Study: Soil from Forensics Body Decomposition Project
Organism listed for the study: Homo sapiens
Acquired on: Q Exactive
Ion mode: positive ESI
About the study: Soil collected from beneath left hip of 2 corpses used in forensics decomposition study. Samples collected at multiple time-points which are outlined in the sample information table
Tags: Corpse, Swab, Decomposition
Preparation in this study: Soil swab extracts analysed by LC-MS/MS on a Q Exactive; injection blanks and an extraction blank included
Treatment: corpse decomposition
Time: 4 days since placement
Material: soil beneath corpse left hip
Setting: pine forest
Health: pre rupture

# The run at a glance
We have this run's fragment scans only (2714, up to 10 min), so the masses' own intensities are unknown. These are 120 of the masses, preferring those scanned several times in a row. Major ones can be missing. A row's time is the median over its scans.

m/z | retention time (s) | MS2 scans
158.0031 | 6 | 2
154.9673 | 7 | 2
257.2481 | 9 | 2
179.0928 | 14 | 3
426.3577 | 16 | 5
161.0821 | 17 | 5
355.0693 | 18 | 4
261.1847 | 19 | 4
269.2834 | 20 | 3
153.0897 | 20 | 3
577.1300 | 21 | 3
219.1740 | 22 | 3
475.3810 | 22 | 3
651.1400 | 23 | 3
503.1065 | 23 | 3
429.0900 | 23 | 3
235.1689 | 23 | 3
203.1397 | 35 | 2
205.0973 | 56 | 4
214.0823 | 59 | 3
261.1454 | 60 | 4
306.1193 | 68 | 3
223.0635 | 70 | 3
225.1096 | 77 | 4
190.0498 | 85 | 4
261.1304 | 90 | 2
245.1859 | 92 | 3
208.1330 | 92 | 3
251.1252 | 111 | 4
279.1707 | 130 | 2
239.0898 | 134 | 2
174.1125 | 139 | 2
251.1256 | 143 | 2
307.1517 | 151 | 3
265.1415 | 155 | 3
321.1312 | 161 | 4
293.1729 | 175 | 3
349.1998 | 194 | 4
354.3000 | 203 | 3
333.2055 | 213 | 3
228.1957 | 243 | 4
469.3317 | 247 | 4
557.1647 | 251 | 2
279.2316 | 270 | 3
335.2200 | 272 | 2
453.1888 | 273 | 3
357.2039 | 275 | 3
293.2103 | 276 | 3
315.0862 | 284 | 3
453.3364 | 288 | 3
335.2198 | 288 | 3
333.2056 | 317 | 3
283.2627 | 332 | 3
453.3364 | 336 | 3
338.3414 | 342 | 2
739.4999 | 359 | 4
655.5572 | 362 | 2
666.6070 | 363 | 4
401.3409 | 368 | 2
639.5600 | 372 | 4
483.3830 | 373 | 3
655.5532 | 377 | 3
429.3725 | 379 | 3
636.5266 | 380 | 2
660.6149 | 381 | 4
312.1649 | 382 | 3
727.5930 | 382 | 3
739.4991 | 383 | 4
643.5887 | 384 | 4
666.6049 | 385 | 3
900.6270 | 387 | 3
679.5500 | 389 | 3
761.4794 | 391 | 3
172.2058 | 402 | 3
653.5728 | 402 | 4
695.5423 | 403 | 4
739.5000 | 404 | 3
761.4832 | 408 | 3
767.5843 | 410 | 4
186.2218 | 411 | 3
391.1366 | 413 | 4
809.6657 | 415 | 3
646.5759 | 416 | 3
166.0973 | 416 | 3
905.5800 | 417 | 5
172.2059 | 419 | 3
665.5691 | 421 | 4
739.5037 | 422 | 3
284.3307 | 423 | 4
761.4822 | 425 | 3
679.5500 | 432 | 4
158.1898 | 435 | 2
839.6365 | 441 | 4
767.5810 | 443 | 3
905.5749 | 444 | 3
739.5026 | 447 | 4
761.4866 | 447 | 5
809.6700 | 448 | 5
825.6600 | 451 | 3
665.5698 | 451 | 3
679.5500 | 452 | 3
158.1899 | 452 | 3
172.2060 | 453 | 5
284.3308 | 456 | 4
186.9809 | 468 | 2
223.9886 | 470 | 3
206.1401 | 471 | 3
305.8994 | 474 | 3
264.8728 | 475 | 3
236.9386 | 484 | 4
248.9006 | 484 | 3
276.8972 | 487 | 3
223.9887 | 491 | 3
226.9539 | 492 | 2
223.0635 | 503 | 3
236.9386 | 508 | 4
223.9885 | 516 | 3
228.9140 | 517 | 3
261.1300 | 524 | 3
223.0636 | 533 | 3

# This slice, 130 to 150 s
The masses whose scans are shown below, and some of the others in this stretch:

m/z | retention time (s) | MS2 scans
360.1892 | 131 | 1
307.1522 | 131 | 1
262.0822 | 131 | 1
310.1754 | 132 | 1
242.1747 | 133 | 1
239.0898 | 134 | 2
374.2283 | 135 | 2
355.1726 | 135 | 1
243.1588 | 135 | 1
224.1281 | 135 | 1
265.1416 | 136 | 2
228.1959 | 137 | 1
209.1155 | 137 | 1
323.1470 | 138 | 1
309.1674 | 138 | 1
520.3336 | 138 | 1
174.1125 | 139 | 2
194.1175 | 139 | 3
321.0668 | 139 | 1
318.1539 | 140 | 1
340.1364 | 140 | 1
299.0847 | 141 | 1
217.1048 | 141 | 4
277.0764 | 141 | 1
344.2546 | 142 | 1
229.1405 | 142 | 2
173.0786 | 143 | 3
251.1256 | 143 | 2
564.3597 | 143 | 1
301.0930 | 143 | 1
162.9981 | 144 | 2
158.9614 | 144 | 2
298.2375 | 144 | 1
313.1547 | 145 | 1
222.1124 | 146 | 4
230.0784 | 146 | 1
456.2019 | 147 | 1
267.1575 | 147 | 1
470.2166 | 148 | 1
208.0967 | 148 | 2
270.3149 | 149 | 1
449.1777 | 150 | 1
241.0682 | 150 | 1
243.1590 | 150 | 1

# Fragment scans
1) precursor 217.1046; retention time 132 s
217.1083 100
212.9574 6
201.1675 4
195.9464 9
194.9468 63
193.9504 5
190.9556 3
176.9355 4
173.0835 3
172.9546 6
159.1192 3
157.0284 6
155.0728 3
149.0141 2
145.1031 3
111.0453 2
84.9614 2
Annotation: Likely inorganic or metal-containing ion.

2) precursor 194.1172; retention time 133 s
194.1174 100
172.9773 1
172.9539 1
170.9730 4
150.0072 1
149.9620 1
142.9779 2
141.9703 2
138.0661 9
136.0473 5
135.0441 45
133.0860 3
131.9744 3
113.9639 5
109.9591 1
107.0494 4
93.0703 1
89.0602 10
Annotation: Ion formula C11H16NO2+; adduct and structure open.

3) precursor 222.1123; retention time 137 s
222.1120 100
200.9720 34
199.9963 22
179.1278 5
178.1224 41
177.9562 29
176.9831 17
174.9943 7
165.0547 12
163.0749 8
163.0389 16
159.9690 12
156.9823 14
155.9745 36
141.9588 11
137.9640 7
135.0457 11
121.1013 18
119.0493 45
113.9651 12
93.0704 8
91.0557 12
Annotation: Neutral losses: CO2 to 178.1224, C3H9N to 163.0389, C5H7NO3 to 93.0704. Ion formula C12H16NO3+; adduct and structure open.

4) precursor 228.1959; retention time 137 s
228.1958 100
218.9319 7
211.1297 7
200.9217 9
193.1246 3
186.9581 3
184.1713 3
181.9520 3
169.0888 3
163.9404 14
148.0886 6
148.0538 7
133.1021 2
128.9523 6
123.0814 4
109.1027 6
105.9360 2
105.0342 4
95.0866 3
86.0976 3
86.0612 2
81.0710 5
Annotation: Best ion formula, uncertain: C13H26NO2+.

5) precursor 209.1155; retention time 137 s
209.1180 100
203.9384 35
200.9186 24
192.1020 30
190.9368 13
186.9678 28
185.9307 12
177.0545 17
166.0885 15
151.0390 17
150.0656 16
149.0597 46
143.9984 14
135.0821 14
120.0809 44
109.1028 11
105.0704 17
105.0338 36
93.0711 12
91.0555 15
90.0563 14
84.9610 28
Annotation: Not annotated.

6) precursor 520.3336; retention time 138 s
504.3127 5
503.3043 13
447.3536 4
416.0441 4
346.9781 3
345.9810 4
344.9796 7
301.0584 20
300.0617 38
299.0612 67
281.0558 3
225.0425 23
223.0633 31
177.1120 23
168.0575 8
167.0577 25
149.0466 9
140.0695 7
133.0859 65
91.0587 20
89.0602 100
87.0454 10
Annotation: Best ion formula, uncertain: C22H50NO12+.

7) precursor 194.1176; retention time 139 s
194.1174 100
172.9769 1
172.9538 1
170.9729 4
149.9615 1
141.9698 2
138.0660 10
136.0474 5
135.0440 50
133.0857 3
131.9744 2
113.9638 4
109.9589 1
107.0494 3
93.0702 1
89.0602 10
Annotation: Ion formula C11H16NO2+; adduct and structure open.

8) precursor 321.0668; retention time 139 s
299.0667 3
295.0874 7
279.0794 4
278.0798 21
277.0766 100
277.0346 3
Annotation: Neutral losses: CO2 to 277.0766. Best ion formula, uncertain: C16H14N2NaO2S+. Another ion of the same compound would help confirm this.

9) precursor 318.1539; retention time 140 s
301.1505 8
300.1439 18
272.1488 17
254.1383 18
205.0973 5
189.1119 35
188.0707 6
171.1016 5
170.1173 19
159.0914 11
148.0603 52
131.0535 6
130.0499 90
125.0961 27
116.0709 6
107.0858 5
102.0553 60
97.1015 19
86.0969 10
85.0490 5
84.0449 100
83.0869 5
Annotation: C14H24NO7+; most likely C14H23NO7 as [M+H]+. No structure assigned.
Candidates for C14H23NO7 [M+H]+, with the chance of each:
- O=C(O)CCCCCCCC(=O)NC(CCC(=O)O)C(=O)O (in silico), p=0.22
- other, p=0.78

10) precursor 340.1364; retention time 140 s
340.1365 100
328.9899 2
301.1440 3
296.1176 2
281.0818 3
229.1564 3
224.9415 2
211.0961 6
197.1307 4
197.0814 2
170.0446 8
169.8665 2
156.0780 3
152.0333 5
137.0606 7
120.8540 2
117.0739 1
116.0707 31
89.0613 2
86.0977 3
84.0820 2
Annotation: Elutes with scan 9, and the two masses fit one molecule, C14H23NO7, as [M+H]+ there and [M+Na]+ here. That would make the ion C14H23NNaO7+.

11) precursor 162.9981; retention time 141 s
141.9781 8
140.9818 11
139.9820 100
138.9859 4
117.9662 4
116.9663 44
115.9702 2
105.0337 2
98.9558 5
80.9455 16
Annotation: Likely inorganic or metal-containing ion.

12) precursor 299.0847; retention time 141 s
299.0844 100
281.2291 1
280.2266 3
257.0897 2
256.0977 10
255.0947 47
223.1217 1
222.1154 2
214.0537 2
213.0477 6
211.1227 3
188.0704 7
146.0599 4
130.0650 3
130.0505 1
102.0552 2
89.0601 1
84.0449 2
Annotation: Neutral losses: CO2 to 255.0947. Best ion formula, uncertain: C16H15N2O2S+. This scan alone may not settle the call.

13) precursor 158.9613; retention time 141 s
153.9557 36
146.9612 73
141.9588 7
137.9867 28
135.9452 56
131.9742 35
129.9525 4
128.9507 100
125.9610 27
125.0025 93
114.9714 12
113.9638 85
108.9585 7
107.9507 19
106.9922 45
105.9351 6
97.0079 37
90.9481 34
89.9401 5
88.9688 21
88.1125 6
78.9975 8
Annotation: Likely salt cluster ion.

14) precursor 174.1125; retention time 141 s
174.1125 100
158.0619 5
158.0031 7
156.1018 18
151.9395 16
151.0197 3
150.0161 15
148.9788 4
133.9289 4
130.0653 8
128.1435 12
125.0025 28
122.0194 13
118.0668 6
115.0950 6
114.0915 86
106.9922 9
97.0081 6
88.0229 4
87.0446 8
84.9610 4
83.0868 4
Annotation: C8H16NO3+; most likely C8H15NO3 as [M+H]+. No structure assigned.
Candidates for C8H15NO3 [M+H]+, with the chance of each:
- 6-Acetamidohexanoic acid, CC(=O)NCCCCCC(=O)O, p=0.36
- other, p=0.64

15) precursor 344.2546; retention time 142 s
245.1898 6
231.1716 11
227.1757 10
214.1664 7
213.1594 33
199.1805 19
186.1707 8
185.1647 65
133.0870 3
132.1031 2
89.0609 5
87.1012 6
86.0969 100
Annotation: [M+H]+ of C17H33N3O4; a weak lead is Val-Leu-Ile, CCC(C)C(NC(=O)C(CC(C)C)NC(=O)C(N)C(C)C)C(=O)O or something close to it.

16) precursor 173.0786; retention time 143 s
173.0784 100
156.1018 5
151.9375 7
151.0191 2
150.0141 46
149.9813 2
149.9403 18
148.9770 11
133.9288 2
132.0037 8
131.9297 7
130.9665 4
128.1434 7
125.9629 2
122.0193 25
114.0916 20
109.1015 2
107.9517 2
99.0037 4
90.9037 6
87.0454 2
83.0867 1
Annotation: Best ion formula, uncertain: C6H14NaO4+. The call may need more than this one scan. Some main peaks are unassigned, so the spectrum may be mixed.

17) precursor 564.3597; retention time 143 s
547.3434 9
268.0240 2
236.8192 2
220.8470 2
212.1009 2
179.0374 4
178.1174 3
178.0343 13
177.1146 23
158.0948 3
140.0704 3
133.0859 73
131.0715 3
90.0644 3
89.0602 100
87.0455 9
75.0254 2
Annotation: Ion formula C24H54NO13+; adduct and structure open.

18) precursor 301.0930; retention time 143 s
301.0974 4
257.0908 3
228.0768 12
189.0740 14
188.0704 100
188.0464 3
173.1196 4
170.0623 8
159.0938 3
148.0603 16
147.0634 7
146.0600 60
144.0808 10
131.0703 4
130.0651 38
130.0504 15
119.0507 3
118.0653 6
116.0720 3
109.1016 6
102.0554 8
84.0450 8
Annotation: Best ion formula, uncertain: C14H13N4O4+.

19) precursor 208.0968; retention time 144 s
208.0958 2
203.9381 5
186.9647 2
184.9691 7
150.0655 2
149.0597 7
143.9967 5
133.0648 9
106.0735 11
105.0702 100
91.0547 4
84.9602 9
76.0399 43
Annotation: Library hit: Phenylpropionylglycine; C11H13NO3; [M+H]+; OC(=O)CNC(=O)CCc1ccccc1. Stereochemistry is not determined.

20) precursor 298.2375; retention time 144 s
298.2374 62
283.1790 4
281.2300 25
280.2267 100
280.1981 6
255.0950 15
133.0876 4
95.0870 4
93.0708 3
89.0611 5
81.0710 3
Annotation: C17H32NO3+; most likely C17H31NO3 as [M+H]+. No structure assigned.

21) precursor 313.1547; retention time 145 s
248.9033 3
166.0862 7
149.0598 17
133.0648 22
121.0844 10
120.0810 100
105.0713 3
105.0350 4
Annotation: C18H20N2O3, [M+H]+: Phe-Phe or an isomer (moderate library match). NC(Cc1ccccc1)C(=O)NC(Cc1ccccc1)C(=O)O

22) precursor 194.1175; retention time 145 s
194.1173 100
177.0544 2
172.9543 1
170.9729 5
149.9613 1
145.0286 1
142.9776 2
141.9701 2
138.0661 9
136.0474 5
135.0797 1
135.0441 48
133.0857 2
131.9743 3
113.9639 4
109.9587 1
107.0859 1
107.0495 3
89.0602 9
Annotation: Ion formula C11H16NO2+; adduct and structure open.

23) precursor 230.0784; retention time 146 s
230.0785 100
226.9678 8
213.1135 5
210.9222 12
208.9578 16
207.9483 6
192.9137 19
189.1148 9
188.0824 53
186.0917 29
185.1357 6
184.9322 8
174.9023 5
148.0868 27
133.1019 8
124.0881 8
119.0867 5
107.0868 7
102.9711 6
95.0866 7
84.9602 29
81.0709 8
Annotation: Elutes with scan 19, and the two masses fit one molecule, C11H13NO3, as [M+H]+ there and [M+Na]+ here. So this ion is probably C11H13NNaO3+.

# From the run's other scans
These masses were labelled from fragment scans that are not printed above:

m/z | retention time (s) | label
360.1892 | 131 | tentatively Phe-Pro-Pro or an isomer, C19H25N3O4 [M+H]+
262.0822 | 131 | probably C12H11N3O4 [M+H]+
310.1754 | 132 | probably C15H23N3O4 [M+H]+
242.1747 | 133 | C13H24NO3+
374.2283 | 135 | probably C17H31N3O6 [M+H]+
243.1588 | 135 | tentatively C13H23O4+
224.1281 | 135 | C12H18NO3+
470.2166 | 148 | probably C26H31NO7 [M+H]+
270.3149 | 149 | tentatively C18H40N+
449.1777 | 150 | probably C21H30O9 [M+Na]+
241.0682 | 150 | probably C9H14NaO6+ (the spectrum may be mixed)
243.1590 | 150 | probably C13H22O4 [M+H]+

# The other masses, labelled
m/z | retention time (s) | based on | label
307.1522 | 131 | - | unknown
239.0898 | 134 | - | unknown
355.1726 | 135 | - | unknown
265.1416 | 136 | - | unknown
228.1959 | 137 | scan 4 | tentatively C13H26NO2+
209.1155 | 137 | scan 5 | unknown
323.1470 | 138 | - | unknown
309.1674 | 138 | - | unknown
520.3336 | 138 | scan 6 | tentatively C22H50NO12+
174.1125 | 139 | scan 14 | probably C8H15NO3 [M+H]+
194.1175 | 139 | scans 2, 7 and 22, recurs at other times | C11H16NO2+ (perhaps background, or a peak's tail)
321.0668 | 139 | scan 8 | tentatively C16H14N2NaO2S+
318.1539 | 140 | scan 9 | probably C14H23NO7 [M+H]+
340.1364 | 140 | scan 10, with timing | probably [M+Na]+ of the molecule that gives 318.1539 (C14H23NO7)
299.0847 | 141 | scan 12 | tentatively C16H15N2O2S+
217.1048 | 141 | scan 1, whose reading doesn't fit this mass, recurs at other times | unknown (perhaps background, or a peak's tail)
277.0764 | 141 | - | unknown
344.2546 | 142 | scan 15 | tentatively Val-Leu-Ile or an isomer, C17H33N3O4 [M+H]+
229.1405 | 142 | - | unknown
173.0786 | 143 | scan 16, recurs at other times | tentatively C6H14NaO4+ (the spectrum may be mixed) (perhaps background, or a peak's tail)
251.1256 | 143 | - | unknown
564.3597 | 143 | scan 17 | C24H54NO13+
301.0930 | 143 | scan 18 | tentatively C14H13N4O4+
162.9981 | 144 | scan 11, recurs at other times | probably an inorganic or metal-containing ion (perhaps background, or a peak's tail)
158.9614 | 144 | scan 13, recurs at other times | probably a salt cluster ion (perhaps background, or a peak's tail)
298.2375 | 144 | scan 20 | probably C17H31NO3 [M+H]+
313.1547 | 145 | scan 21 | tentatively Phe-Phe or an isomer, C18H20N2O3 [M+H]+
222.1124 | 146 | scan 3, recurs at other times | probably C12H16NO3+ (perhaps background, or a peak's tail)
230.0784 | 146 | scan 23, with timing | probably [M+Na]+ of the molecule that gives 208.0967 (putatively Phenylpropionylglycine)
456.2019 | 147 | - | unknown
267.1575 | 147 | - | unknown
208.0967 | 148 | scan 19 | putatively Phenylpropionylglycine, C11H13NO3 [M+H]+

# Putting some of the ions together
- At 140 s, 2 masses probably come from one molecule, C14H23NO7: 318.1539 [M+H]+ and 340.1364 [M+Na]+.
- At 148 s, 2 masses probably come from one molecule, putatively Phenylpropionylglycine (C11H13NO3): 208.0967 [M+H]+ and 230.0784 [M+Na]+.